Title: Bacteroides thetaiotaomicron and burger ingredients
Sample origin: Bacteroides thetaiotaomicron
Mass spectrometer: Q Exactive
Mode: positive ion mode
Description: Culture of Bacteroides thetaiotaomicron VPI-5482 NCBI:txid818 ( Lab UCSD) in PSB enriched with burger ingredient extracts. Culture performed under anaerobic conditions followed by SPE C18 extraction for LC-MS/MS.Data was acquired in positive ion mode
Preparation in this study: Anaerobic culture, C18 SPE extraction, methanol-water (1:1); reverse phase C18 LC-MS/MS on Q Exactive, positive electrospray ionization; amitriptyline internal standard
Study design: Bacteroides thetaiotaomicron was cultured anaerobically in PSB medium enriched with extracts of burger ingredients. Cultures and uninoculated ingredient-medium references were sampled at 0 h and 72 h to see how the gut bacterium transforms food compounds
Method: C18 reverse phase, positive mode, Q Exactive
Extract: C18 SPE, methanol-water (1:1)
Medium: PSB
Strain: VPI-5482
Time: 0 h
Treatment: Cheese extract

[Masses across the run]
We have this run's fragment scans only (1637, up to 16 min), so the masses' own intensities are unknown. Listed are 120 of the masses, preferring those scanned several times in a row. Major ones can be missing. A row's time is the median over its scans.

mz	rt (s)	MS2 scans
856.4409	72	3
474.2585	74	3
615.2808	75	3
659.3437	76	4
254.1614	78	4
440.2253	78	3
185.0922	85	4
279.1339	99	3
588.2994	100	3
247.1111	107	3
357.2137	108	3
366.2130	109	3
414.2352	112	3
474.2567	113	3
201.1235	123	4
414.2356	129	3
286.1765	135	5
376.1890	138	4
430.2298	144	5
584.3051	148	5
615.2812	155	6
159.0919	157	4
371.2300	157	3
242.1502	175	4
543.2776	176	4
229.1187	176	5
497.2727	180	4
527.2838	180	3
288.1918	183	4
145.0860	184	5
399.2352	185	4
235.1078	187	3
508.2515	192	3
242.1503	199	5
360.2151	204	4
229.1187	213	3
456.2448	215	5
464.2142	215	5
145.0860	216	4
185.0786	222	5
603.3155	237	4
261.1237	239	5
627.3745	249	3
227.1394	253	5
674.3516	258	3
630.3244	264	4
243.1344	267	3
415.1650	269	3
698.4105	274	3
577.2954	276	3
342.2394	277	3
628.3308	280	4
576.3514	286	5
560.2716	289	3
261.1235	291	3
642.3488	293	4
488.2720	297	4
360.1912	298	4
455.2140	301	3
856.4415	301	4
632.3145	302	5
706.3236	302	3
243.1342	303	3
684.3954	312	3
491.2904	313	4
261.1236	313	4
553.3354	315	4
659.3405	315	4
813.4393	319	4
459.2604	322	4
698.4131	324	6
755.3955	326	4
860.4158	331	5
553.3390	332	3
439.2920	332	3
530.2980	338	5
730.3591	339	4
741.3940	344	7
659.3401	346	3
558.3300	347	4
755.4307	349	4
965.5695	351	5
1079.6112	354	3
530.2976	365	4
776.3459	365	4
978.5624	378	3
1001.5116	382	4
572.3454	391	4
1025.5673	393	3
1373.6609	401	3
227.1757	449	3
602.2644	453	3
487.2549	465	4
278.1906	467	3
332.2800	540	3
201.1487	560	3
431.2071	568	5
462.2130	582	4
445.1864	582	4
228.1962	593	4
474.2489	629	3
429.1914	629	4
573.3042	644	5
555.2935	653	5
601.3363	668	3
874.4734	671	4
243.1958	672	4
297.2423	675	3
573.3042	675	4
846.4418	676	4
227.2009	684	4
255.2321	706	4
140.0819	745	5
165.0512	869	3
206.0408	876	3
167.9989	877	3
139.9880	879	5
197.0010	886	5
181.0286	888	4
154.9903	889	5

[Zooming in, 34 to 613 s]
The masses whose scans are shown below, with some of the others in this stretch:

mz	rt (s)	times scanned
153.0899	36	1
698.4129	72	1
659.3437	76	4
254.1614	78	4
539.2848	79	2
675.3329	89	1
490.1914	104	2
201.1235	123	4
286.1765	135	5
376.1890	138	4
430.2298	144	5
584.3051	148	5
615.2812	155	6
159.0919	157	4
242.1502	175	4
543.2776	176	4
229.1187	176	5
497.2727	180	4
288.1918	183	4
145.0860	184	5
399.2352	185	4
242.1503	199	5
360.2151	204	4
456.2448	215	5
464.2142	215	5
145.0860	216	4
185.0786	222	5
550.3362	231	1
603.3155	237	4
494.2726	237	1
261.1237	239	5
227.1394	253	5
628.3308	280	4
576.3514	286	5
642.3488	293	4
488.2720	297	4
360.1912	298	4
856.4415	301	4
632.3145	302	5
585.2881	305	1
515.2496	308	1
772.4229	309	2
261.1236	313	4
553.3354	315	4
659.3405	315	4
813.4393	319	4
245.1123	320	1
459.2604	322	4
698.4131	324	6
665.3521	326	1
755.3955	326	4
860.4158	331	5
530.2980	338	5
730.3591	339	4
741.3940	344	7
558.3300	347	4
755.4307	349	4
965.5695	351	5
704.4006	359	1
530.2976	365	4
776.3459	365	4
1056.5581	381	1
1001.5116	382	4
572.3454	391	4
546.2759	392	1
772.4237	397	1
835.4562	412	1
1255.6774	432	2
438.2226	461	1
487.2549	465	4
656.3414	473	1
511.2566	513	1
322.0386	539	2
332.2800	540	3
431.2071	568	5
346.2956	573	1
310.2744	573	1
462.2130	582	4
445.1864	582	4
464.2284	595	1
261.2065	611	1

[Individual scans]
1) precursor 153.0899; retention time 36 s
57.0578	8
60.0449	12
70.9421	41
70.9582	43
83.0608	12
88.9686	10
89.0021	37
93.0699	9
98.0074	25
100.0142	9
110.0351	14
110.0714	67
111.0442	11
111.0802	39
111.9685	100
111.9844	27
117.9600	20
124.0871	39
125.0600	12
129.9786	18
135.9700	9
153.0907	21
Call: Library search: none. No confident formula. Precursor loses C2H2O to 111.0802. Small ions: 125.0600 C7H9O2+, 124.0871 C6H10N3+, 111.0802 C7H11O+, 111.0442 C6H7O2+, 110.0714 C5H8N3+, 110.0351 C4H4N3O+, 93.0699 C7H9+, 83.0608 C4H7N2+.

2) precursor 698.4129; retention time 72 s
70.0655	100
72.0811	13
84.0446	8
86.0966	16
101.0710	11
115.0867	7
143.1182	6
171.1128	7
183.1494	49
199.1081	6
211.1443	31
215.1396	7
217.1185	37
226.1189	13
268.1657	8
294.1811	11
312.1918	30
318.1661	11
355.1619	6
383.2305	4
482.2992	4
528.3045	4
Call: C32H56N7O10+; most likely C32H55N7O10 as [M+H]+. No structure assigned.
Assigned peaks:
  70.0655 C4H8N+
  72.0811 C4H10N+
  84.0446 C4H6NO+
  86.0966 C5H12N+
  101.0710 C4H9N2O+
  115.0867 C5H11N2O+
  143.1182 C7H15N2O+
  171.1128 C8H15N2O2+
  183.1494 C10H19N2O+
  199.1081 C9H15N2O3+
  211.1443 C11H19N2O2+
  215.1396 C10H19N2O3+
  217.1185 C9H17N2O4+
  226.1189 C10H16N3O3+
  268.1657 C13H22N3O3+
  294.1811 C15H24N3O3+
  312.1918 C15H26N3O4+
  318.1661 C13H24N3O6+
  355.1619 C15H23N4O6+

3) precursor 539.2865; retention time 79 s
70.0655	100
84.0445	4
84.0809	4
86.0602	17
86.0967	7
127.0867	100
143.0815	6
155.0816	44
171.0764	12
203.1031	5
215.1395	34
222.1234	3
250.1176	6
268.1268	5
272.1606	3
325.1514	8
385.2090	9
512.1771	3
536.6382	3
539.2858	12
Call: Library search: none. Candidate ion formulas, none certain: C29H39N4O6+ 0.16. Small ions: 171.0764 C7H11N2O3+, 155.0816 C7H11N2O2+, 143.0815 C6H11N2O2+, 127.0867 C6H11N2O+, 86.0967 C5H12N+, 86.0602 C4H8NO+, 70.0655 C4H8N+.

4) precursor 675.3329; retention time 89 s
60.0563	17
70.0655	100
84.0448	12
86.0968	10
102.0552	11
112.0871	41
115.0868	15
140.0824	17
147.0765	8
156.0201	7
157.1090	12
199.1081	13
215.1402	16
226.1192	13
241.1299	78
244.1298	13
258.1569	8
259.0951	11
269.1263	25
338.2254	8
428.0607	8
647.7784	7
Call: C27H47N8O12+; most likely C27H46N8O12 as [M+H]+. No structure assigned.
Assigned peaks:
  70.0655 C4H8N+
  84.0448 C4H6NO+
  86.0968 C5H12N+
  102.0552 C4H8NO2+
  112.0871 C5H10N3+
  115.0868 C5H11N2O+
  140.0824 C6H10N3O+
  147.0765 C5H11N2O3+
  157.1090 C6H13N4O+
  199.1081 C9H15N2O3+
  215.1402 C10H19N2O3+
  226.1192 C10H16N3O3+
  241.1299 C10H17N4O3+
  258.1569 C10H20N5O3+
  259.0951 C13H13N3O3+•
  269.1263 C12H13N8+

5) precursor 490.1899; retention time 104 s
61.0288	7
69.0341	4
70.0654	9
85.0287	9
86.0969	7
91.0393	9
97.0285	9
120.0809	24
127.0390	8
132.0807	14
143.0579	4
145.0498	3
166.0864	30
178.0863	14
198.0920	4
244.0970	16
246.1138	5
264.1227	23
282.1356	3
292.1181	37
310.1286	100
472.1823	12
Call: C21H32NO12+; most likely C21H31NO12 as [M+H]+. No structure assigned.
Possible structures for C21H31NO12 [M+H]+ (probability):
  O=C(O)C(Cc1ccccc1)NCC1(O)OCC(O)C(OC2OC(CO)C(O)C(O)C2O)C1O: 0.19
  O=C(O)C(Cc1ccccc1)NCC1(O)OC(CO)C(OC2OC(CO)C(O)C(O)C2O)C1O (in silico): 0.05
  none of these: 0.76
Assigned peaks:
  61.0288 C2H5O2+
  69.0341 C4H5O+
  70.0654 C4H8N+
  85.0287 C4H5O2+
  86.0969 C5H12N+
  91.0393 C3H7O3+
  97.0285 C5H5O2+
  120.0809 C8H10N+
  127.0390 C6H7O3+
  132.0807 C9H10N+
  166.0864 C9H12NO2+
  178.0863 C10H12NO2+
  198.0920 C13H12NO+
  244.0970 C14H14NO3+
  264.1227 C14H18NO4+
  292.1181 C15H18NO5+ (C6H14O7 lost)
  310.1286 C15H20NO6+ (C6H12O6 lost)
  472.1823 C21H30NO11+ (H2O lost)

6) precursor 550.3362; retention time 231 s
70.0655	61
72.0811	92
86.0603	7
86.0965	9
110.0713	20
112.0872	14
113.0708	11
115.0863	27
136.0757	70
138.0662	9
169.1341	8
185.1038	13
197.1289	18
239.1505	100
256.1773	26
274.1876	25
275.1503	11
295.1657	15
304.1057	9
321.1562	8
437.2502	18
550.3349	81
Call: C26H44N7O6+; most likely C26H43N7O6 as [M+H]+. No structure assigned. Class: Polypeptides.
Possible structures for C26H43N7O6 [M+H]+ (probability):
  CC(C)CC(NC(=O)C(Cc1ccc(O)cc1)NC(=O)C(CCCN=C(N)N)NC(=O)C(N)C(C)C)C(=O)O: 0.12
  CCC(C)C(NC(=O)C(Cc1ccc(O)cc1)NC(=O)C(CCCNC(=N)N)NC(=O)C(N)C(C)C)C(=O)O (in silico): 0.03
  none of these: 0.85
Assigned peaks:
  70.0655 C4H8N+
  72.0811 C4H10N+
  86.0603 C4H8NO+
  86.0965 C5H12N+
  110.0713 C5H8N3+
  112.0872 C5H10N3+
  113.0708 C5H9N2O+
  115.0863 C5H11N2O+
  136.0757 C8H10NO+
  138.0662 C6H8N3O+
  169.1341 C9H17N2O+
  185.1038 C7H13N4O2+
  197.1289 C10H17N2O2+
  239.1505 C11H19N4O2+
  256.1773 C11H22N5O2+
  274.1876 C11H24N5O3+
  275.1503 C14H19N4O2+
  295.1657 C15H23N2O4+
  321.1562 C15H21N4O4+
  437.2502 C20H33N6O5+ (C6H11NO lost)
  550.3349 C26H44N7O6+ (precursor)

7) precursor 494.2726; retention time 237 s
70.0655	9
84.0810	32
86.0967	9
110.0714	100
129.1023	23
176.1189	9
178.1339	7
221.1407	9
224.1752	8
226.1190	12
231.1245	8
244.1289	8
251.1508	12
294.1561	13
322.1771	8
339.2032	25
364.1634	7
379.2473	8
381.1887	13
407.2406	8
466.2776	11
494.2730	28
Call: C22H36N7O6+; most likely C22H35N7O6 as [M+H]+. No structure assigned.
Assigned peaks:
  70.0655 C4H8N+
  84.0810 C5H10N+
  86.0967 C5H12N+
  110.0714 C5H8N3+
  129.1023 C6H13N2O+
  176.1189 C10H14N3+
  178.1339 C10H16N3+
  224.1752 C12H22N3O+
  226.1190 C10H16N3O3+
  231.1245 C12H15N4O+
  244.1289 C10H18N3O4+
  251.1508 C12H19N4O2+
  294.1561 C13H20N5O3+
  322.1771 C16H24N3O4+ (C6H12N4O2 lost)
  339.2032 C16H27N4O4+ (C6H9N3O2 lost)
  381.1887 C16H25N6O5+ (C6H11NO lost)
  407.2406 C19H31N6O4+ (C3H5NO2 lost)
  466.2776 C21H36N7O5+ (CO lost)
  494.2730 C22H36N7O6+ (precursor)

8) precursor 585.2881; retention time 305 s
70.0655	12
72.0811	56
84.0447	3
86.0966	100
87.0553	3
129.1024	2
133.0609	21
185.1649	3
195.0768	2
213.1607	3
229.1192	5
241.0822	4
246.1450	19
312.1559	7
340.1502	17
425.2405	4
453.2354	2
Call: Composition C25H41N6O10+; not identified further. This ion alone may not settle the call.
Assigned peaks:
  70.0655 C4H8N+
  72.0811 C4H10N+
  86.0966 C5H12N+
  133.0609 C4H9N2O3+
  246.1450 C10H20N3O4+
  312.1559 C14H22N3O5+
  340.1502 C15H22N3O6+

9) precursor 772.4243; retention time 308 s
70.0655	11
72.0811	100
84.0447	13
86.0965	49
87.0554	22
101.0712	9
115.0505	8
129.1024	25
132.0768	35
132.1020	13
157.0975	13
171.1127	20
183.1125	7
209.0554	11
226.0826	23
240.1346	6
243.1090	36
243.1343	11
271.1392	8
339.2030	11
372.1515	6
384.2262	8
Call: C33H58N9O12+; most likely C33H57N9O12 as [M+H]+. No structure assigned.
Assigned peaks:
  70.0655 C4H8N+
  72.0811 C4H10N+
  84.0447 C4H6NO+
  86.0965 C5H12N+
  87.0554 C3H7N2O+
  101.0712 C4H9N2O+
  115.0505 C4H7N2O2+
  129.1024 C6H13N2O+
  132.0768 C4H10N3O2+
  132.1020 C6H14NO2+
  157.0975 C7H13N2O2+
  171.1127 C8H15N2O2+
  183.1125 C9H15N2O2+
  209.0554 C9H9N2O4+
  226.0826 C9H12N3O4+
  240.1346 C11H18N3O3+
  243.1090 C9H15N4O4+
  243.1343 C11H19N2O4+
  271.1392 C10H23O8+
  339.2030 C16H27N4O4+
  384.2262 C18H26N9O+

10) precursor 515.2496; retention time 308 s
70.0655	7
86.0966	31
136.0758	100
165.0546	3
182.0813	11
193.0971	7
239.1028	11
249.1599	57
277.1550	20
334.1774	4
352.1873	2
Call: C26H35N4O7+; most likely C26H34N4O7 as [M+H]+. No structure assigned. Class: Polypeptides.
Possible structures for C26H34N4O7 [M+H]+ (probability):
  CC(C)CC(NC(=O)C(N)Cc1ccc(O)cc1)C(=O)NCC(=O)NC(Cc1ccc(O)cc1)C(=O)O (in silico): 0.20
  none of these: 0.80
Assigned peaks:
  70.0655 C4H8N+
  86.0966 C5H12N+
  136.0758 C8H10NO+
  182.0813 C9H12NO3+
  193.0971 C10H13N2O2+
  239.1028 C11H15N2O4+
  249.1599 C14H21N2O2+
  277.1550 C15H21N2O3+

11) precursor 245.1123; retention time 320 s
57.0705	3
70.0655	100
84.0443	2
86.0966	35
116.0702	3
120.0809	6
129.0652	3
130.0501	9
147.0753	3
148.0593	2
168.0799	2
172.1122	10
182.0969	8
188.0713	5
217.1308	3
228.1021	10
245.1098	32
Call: C10H17N2O5+; most likely C10H16N2O5 as [M+H]+. No structure assigned. Class: Carboxylic acids and derivatives.
Possible structures for C10H16N2O5 [M+H]+ (probability):
  Prolylglutamic acid, O=C(O)CCC(NC(=O)C1CCCN1)C(=O)O: 0.52
  none of these: 0.48
Assigned peaks:
  70.0655 C4H8N+ (C6H9NO5 lost)
  86.0966 C5H12N+ (C5H5NO5 lost)
  120.0809 C8H10N+ (C2H7NO5 lost)
  130.0501 C5H8NO3+ (C5H9NO2 lost)

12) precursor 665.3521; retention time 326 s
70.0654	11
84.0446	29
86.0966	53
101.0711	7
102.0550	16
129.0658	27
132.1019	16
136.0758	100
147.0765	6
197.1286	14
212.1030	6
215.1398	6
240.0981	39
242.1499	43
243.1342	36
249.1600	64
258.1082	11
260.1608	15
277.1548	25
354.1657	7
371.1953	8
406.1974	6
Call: C31H49N6O10+; most likely C31H48N6O10 as [M+H]+. No structure assigned. Class: Carboxylic acids and derivatives.
Assigned peaks:
  70.0654 C4H8N+
  84.0446 C4H6NO+
  86.0966 C5H12N+
  101.0711 C4H9N2O+
  102.0550 C4H8NO2+
  129.0658 C5H9N2O2+
  132.1019 C6H14NO2+
  136.0758 C8H10NO+
  147.0765 C5H11N2O3+
  197.1286 C10H17N2O2+
  212.1030 C9H14N3O3+
  215.1398 C10H19N2O3+
  240.0981 C10H14N3O4+
  242.1499 C11H20N3O3+
  243.1342 C11H19N2O4+
  249.1600 C14H21N2O2+
  258.1082 C10H16N3O5+
  260.1608 C11H22N3O4+
  277.1548 C15H21N2O3+
  354.1657 C16H24N3O6+
  406.1974 C20H28N3O6+

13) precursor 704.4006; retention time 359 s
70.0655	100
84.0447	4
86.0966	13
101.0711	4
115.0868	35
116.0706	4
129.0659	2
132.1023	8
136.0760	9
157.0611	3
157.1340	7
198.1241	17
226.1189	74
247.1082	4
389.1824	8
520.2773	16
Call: C34H54N7O9+; most likely C34H53N7O9 as [M+H]+. No structure assigned. Class: Polypeptides.
Assigned peaks:
  70.0655 C4H8N+
  84.0447 C4H6NO+
  86.0966 C5H12N+
  115.0868 C5H11N2O+
  132.1023 C6H14NO2+
  136.0760 C8H10NO+
  157.1340 C8H17N2O+
  198.1241 C9H16N3O2+
  226.1189 C10H16N3O3+
  520.2773 C25H38N5O7+ (C9H16N2O2 lost)

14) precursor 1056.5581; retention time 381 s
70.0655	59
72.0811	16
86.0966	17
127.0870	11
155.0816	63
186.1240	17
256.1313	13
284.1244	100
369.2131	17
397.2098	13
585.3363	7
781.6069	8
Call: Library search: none. No confident formula. Small ions: 155.0816 C7H11N2O2+, 127.0870 C6H11N2O+, 86.0966 C5H12N+, 72.0811 C4H10N+, 70.0655 C4H8N+.

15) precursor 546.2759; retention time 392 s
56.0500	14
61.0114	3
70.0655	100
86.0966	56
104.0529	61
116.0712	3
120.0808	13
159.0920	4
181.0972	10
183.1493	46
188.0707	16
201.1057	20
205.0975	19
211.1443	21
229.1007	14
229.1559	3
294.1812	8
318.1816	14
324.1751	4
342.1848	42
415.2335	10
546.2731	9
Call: C27H40N5O5S+; most likely C27H39N5O5S as [M+H]+. No structure assigned.
Possible structures for C27H39N5O5S [M+H]+ (probability):
  CSCCC(N)C(=O)N1CCCC1C(=O)NC(CC(C)C)C(=O)NC(Cc1c[nH]c2ccccc12)C(=O)O (in silico): 0.08
  CCC(C)C(NC(=O)C1CCCN1C(=O)C(N)CCSC)C(=O)NC(Cc1c[nH]c2ccccc12)C(=O)O (in silico): 0.06
  none of these: 0.86
Assigned peaks:
  56.0500 C3H6N+
  70.0655 C4H8N+
  86.0966 C5H12N+
  104.0529 C4H10NS+
  120.0808 C8H10N+
  181.0972 C9H13N2O2+
  183.1493 C10H19N2O+
  188.0707 C11H10NO2+
  201.1057 C9H17N2OS+
  205.0975 C11H13N2O2+
  211.1443 C11H19N2O2+
  294.1812 C15H24N3O3+
  318.1816 C17H24N3O3+
  415.2335 C22H31N4O4+ (C5H9NOS lost)
  546.2731 C27H40N5O5S+ (precursor)

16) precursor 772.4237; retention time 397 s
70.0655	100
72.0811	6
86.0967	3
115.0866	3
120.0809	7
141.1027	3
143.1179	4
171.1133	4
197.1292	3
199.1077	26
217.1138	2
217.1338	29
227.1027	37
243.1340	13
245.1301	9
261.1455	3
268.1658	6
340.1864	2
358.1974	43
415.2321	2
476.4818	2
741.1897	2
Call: Composition C38H58N7O10+; not identified further.
Assigned peaks:
  70.0655 C4H8N+
  72.0811 C4H10N+
  120.0809 C8H10N+
  199.1077 C9H15N2O3+
  217.1338 C13H17N2O+
  227.1027 C10H15N2O4+
  243.1340 C11H19N2O4+
  268.1658 C13H22N3O3+
  358.1974 C16H28N3O6+

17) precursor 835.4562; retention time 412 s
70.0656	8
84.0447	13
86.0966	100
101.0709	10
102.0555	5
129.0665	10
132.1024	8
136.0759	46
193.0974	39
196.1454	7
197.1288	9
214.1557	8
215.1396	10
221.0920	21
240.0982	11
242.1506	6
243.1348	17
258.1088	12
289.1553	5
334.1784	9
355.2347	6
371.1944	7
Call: Composition C39H63N8O12+; not identified further. Class: Carboxylic acids and derivatives.
Assigned peaks:
  70.0656 C4H8N+
  84.0447 C4H6NO+
  86.0966 C5H12N+
  101.0709 C4H9N2O+
  102.0555 C4H8NO2+
  129.0665 C5H9N2O2+
  132.1024 C6H14NO2+
  136.0759 C8H10NO+
  193.0974 C10H13N2O2+
  196.1454 C10H18N3O+
  197.1288 C10H17N2O2+
  214.1557 C10H20N3O2+
  215.1396 C10H19N2O3+
  221.0920 C11H13N2O3+
  240.0982 C10H14N3O4+
  242.1506 C11H20N3O3+
  258.1088 C10H16N3O5+
  289.1553 C16H21N2O3+
  334.1784 C18H20N7+
  371.1944 C17H23N8O2+

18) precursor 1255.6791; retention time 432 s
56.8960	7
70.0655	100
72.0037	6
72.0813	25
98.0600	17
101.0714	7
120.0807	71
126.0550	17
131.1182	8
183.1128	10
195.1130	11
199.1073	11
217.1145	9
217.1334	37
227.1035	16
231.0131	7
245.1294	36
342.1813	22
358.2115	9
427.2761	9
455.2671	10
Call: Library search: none. No confident formula. Small ions: 131.1182 C6H15N2O+, 126.0550 C6H8NO2+, 120.0807 C8H10N+, 101.0714 C4H9N2O+, 98.0600 C5H8NO+, 72.0813 C4H10N+, 70.0655 C4H8N+.

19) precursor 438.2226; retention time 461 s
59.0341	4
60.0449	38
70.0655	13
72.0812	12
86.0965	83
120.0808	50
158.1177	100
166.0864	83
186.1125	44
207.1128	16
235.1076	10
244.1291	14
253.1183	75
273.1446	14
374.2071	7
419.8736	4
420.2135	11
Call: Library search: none. Candidate ion formulas, none certain: C21H32N3O7+ 0.21. Small ions: 158.1177 C8H16NO2+, 120.0808 C8H10N+, 86.0965 C5H12N+, 72.0812 C4H10N+, 70.0655 C4H8N+, 60.0449 C2H6NO+.

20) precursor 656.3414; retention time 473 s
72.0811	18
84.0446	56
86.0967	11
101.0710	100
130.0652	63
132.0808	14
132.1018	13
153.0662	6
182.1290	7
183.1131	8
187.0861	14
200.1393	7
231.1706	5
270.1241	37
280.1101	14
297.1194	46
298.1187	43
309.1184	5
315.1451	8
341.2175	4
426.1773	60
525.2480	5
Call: C32H46N7O8+; most likely C32H45N7O8 as [M+H]+. No structure assigned.
Possible structures for C32H45N7O8 [M+H]+ (probability):
  CC(C)CC(NC(=O)C(NC(=O)C(CCC(N)=O)NC(=O)C(Cc1c[nH]c2ccccc12)NC(=O)C1CCC(=O)N1)C(C)C)C(=O)O (in silico): 0.17
  CCC(C)C(NC(=O)C(NC(=O)C(CCC(N)=O)NC(=O)C(Cc1c[nH]c2ccccc12)NC(=O)C1CCC(=O)N1)C(C)C)C(=O)O (in silico): 0.04
  none of these: 0.79
Assigned peaks:
  72.0811 C4H10N+
  84.0446 C4H6NO+
  86.0967 C5H12N+
  101.0710 C4H9N2O+
  130.0652 C9H8N+
  132.0808 C9H10N+
  132.1018 C6H14NO2+
  153.0662 C7H9N2O2+
  182.1290 C9H16N3O+
  183.1131 C9H15N2O2+
  187.0861 C11H11N2O+
  200.1393 C9H18N3O2+
  231.1706 C11H23N2O3+
  270.1241 C15H16N3O2+
  280.1101 C18H16O3+•
  297.1194 C12H17N4O5+
  298.1187 C16H16N3O3+
  426.1773 C21H24N5O5+

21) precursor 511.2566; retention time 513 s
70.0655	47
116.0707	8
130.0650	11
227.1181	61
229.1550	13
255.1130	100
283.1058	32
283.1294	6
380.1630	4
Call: C27H35N4O6+; most likely C27H34N4O6 as [M+H]+. No structure assigned.
Assigned peaks:
  70.0655 C4H8N+
  116.0707 C5H10NO2+
  130.0650 C9H8N+
  227.1181 C14H15N2O+
  229.1550 C11H21N2O3+
  255.1130 C15H15N2O2+
  283.1058 C13H17NO6+•
  283.1294 C13H19N2O5+

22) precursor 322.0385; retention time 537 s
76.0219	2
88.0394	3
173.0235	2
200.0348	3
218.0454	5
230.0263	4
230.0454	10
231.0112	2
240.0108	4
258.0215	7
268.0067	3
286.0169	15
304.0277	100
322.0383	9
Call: C14H12NO6S+; most likely C14H11NO6S as [M+H]+. No structure assigned.
Assigned peaks:
  218.0454 C11H8NO4+ (C3H4O2S lost)
  230.0454 C12H8NO4+ (C2H4O2S lost)
  258.0215 C13H8NO3S+ (CH2O2 + H2O lost)
  286.0169 C14H8NO4S+ (2 H2O lost)
  304.0277 C14H10NO5S+ (H2O lost)
  322.0383 C14H12NO6S+ (precursor)

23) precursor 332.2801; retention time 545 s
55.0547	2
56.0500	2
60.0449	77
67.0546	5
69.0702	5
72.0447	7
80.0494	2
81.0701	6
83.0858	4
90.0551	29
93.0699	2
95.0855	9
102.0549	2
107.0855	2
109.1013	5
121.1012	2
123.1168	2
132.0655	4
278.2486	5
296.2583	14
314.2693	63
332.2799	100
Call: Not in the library, but it fragments like Cer 20:0;O3 offset by -28.0313 = -C2H4. 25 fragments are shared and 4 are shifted. Ion C18H38NO4+, neutral C18H37NO4. Treat the relationship as a lead only.
Assigned peaks:
  55.0547 C4H7+
  56.0500 C3H6N+
  60.0449 C2H6NO+
  67.0546 C5H7+
  69.0702 C5H9+
  72.0447 C3H6NO+
  81.0701 C6H9+
  83.0858 C6H11+
  90.0551 C3H8NO2+
  93.0699 C7H9+
  95.0855 C7H11+
  102.0549 C4H8NO2+
  107.0855 C8H11+
  109.1013 C8H13+
  121.1012 C9H13+
  132.0655 C5H10NO3+
  278.2486 C18H32NO+ (3 H2O lost)
  296.2583 C18H34NO2+ (2 H2O lost)
  314.2693 C18H36NO3+ (H2O lost)
  332.2799 C18H38NO4+ (precursor)

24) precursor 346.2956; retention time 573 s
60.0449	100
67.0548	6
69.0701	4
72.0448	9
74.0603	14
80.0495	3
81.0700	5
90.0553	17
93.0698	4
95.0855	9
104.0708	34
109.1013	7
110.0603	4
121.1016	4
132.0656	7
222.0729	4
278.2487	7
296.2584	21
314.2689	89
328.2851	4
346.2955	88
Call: Composition C19H40NO4+; not identified further. Class: Pyrrolidines.
Assigned peaks:
  60.0449 C2H6NO+
  67.0548 C5H7+
  69.0701 C5H9+
  72.0448 C3H6NO+
  74.0603 C3H8NO+
  81.0700 C6H9+
  90.0553 C3H8NO2+
  93.0698 C7H9+
  95.0855 C7H11+
  104.0708 C4H10NO2+
  109.1013 C8H13+
  110.0603 C6H8NO+
  132.0656 C5H10NO3+
  278.2487 C18H32NO+
  296.2584 C18H34NO2+
  314.2689 C18H36NO3+ (CH4O lost)
  328.2851 C19H38NO3+ (H2O lost)
  346.2955 C19H40NO4+ (precursor)

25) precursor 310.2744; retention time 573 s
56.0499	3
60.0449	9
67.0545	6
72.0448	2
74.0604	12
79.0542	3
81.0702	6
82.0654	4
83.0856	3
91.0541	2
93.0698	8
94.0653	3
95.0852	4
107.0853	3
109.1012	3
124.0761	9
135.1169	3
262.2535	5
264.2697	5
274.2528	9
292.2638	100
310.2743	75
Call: Composition C19H36NO2+; not identified further.
Assigned peaks:
  60.0449 C2H6NO+
  67.0545 C5H7+
  74.0604 C3H8NO+
  81.0702 C6H9+
  93.0698 C7H9+
  124.0761 C7H10NO+ (C12H26O lost)
  262.2535 C18H32N+ (CH4O2 lost)
  264.2697 C18H34N+ (CH2O2 lost)
  274.2528 C19H32N+ (2 H2O lost)
  292.2638 C19H34NO+ (H2O lost)
  310.2743 C19H36NO2+ (precursor)

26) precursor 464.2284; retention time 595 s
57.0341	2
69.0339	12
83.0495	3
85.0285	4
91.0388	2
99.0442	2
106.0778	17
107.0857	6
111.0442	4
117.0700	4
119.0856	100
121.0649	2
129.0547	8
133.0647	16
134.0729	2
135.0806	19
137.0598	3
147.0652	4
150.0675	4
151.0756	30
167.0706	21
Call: C24H34NO8+; most likely C24H30O8 as [M+NH4]+. No structure assigned.
Possible structures for C24H30O8 [M+NH4]+ (probability):
  COc1ccc(C2OCC3OC(c4ccc(C)c(C)c4)OC(C(O)CO)C3O2)cc1OC: 0.16
  COc1ccc(C2OC3COC(c4ccc(C)c(C)c4)OC3C(C(O)CO)O2)cc1OC: 0.03
  none of these: 0.81
Assigned peaks:
  69.0339 C4H5O+
  106.0778 C8H10+•
  107.0857 C8H11+
  111.0442 C6H7O2+
  117.0700 C9H9+
  119.0856 C9H11+
  129.0547 C6H9O3+
  133.0647 C9H9O+
  135.0806 C9H11O+
  151.0756 C9H11O2+
  167.0706 C9H11O3+

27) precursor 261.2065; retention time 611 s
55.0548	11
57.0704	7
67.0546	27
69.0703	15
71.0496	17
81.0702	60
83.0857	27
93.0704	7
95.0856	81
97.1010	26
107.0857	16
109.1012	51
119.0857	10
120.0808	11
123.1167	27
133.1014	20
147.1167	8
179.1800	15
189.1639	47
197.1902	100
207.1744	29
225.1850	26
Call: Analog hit: Brassylic acid | O=C(O)CCCCCCCCCCCC(=O)O | [M+H]+ | delta +16.0313 | +CH4. (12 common, 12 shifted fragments) That gives C14H28O4 ([M+H]+). The scaffold is a hypothesis.
Assigned peaks:
  55.0548 C4H7+
  57.0704 C4H9+
  67.0546 C5H7+
  69.0703 C5H9+ (C9H20O4 lost)
  71.0496 C4H7O+ (C10H22O3 lost)
  81.0702 C6H9+
  83.0857 C6H11+ (C8H18O4 lost)
  93.0704 C7H9+
  95.0856 C7H11+
  97.1010 C7H13+ (C7H16O4 lost)
  107.0857 C8H11+
  109.1012 C8H13+
  123.1167 C9H15+
  147.1167 C11H15+
  179.1800 C13H23+
  189.1639 C14H21+
  197.1902 C13H25O+ (CH2O2 + H2O lost)
  207.1744 C14H23O+ (3 H2O lost)
  225.1850 C14H25O2+ (2 H2O lost)

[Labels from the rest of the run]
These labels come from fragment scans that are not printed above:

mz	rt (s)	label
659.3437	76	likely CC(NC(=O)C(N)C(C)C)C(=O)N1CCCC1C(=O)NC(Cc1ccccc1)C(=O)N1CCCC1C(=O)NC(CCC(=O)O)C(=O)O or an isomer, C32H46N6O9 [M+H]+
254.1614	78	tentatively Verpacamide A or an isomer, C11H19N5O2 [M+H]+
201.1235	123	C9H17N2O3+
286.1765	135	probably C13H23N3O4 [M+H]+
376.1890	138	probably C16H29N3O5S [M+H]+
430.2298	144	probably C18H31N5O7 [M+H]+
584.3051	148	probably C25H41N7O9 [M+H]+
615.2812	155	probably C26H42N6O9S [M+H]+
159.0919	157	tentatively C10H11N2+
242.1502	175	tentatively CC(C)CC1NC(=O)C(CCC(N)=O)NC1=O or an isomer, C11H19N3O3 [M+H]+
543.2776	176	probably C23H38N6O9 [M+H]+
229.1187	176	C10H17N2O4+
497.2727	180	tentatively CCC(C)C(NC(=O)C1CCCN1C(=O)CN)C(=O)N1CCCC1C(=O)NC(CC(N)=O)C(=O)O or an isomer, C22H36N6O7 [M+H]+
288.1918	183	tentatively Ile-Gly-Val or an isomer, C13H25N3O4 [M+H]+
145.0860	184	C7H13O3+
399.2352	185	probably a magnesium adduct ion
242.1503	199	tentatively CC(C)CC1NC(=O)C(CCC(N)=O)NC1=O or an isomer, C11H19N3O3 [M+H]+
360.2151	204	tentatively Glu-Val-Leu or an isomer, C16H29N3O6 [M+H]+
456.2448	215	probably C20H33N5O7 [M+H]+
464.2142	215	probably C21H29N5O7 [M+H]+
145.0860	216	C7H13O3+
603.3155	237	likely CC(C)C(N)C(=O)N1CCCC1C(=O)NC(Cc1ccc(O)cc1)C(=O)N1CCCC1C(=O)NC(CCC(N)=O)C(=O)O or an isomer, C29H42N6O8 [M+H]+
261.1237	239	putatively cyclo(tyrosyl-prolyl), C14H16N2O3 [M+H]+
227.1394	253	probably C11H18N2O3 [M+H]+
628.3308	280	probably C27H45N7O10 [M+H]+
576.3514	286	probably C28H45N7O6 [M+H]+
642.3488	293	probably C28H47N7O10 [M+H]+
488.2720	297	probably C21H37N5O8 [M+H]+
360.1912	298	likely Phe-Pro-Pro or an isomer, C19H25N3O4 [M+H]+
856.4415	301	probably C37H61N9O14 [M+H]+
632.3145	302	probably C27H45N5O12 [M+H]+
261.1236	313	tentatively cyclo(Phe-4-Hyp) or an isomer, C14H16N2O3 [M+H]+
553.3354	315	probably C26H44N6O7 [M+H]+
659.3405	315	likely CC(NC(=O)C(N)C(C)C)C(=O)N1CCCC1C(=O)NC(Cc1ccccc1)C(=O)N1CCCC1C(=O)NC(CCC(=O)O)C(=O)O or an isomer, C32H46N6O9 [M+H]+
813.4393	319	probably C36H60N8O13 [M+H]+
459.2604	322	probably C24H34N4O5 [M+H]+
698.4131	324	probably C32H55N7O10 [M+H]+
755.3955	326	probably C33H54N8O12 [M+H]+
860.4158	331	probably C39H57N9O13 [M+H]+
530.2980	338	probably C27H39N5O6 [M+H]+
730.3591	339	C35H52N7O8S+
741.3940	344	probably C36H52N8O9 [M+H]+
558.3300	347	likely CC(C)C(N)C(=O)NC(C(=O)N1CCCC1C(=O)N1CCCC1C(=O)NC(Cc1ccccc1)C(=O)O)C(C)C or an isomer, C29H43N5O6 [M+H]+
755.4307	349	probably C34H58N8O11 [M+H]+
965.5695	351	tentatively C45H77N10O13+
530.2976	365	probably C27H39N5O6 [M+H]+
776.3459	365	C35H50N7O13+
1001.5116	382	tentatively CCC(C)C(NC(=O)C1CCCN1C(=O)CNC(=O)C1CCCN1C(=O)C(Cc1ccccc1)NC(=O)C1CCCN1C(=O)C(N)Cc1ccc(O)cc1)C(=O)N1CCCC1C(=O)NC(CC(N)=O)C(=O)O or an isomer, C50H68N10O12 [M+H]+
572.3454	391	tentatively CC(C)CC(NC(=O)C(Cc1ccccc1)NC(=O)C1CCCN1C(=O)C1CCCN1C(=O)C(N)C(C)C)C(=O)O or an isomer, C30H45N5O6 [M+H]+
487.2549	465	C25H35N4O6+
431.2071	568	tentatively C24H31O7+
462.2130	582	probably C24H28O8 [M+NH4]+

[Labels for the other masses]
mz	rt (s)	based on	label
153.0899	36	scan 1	unassigned
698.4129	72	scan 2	probably C32H55N7O10 [M+H]+
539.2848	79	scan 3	unassigned
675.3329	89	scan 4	probably C27H46N8O12 [M+H]+
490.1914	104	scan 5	probably C21H31NO12 [M+H]+
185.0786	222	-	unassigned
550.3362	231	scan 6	probably C26H43N7O6 [M+H]+
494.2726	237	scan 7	probably C22H35N7O6 [M+H]+
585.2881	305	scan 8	probably C25H41N6O10+
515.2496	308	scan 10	probably C26H34N4O7 [M+H]+
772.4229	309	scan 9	probably C33H57N9O12 [M+H]+
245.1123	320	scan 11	probably C10H16N2O5 [M+H]+
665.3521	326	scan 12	probably C31H48N6O10 [M+H]+
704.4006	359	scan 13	probably C34H53N7O9 [M+H]+
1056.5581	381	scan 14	unassigned
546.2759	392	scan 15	probably C27H39N5O5S [M+H]+
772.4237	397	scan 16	C38H58N7O10+
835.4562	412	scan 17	C39H63N8O12+
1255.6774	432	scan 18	unassigned
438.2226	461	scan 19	unassigned
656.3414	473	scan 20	probably C32H45N7O8 [M+H]+
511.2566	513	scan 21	probably C27H34N4O6 [M+H]+
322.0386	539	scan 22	probably C14H11NO6S [M+H]+
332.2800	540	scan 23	C18H38NO4+
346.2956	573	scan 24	C19H40NO4+
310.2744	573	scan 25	C19H36NO2+
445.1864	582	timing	probably [M+H]+ of the molecule that gives 462.2130 (C24H28O8)
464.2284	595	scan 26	probably C24H30O8 [M+NH4]+
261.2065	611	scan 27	probably C14H28O4 [M+H]+

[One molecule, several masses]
- At 582 s, 2 masses probably come from one molecule, C24H28O8: 462.2130 [M+NH4]+ and 445.1864 [M+H]+.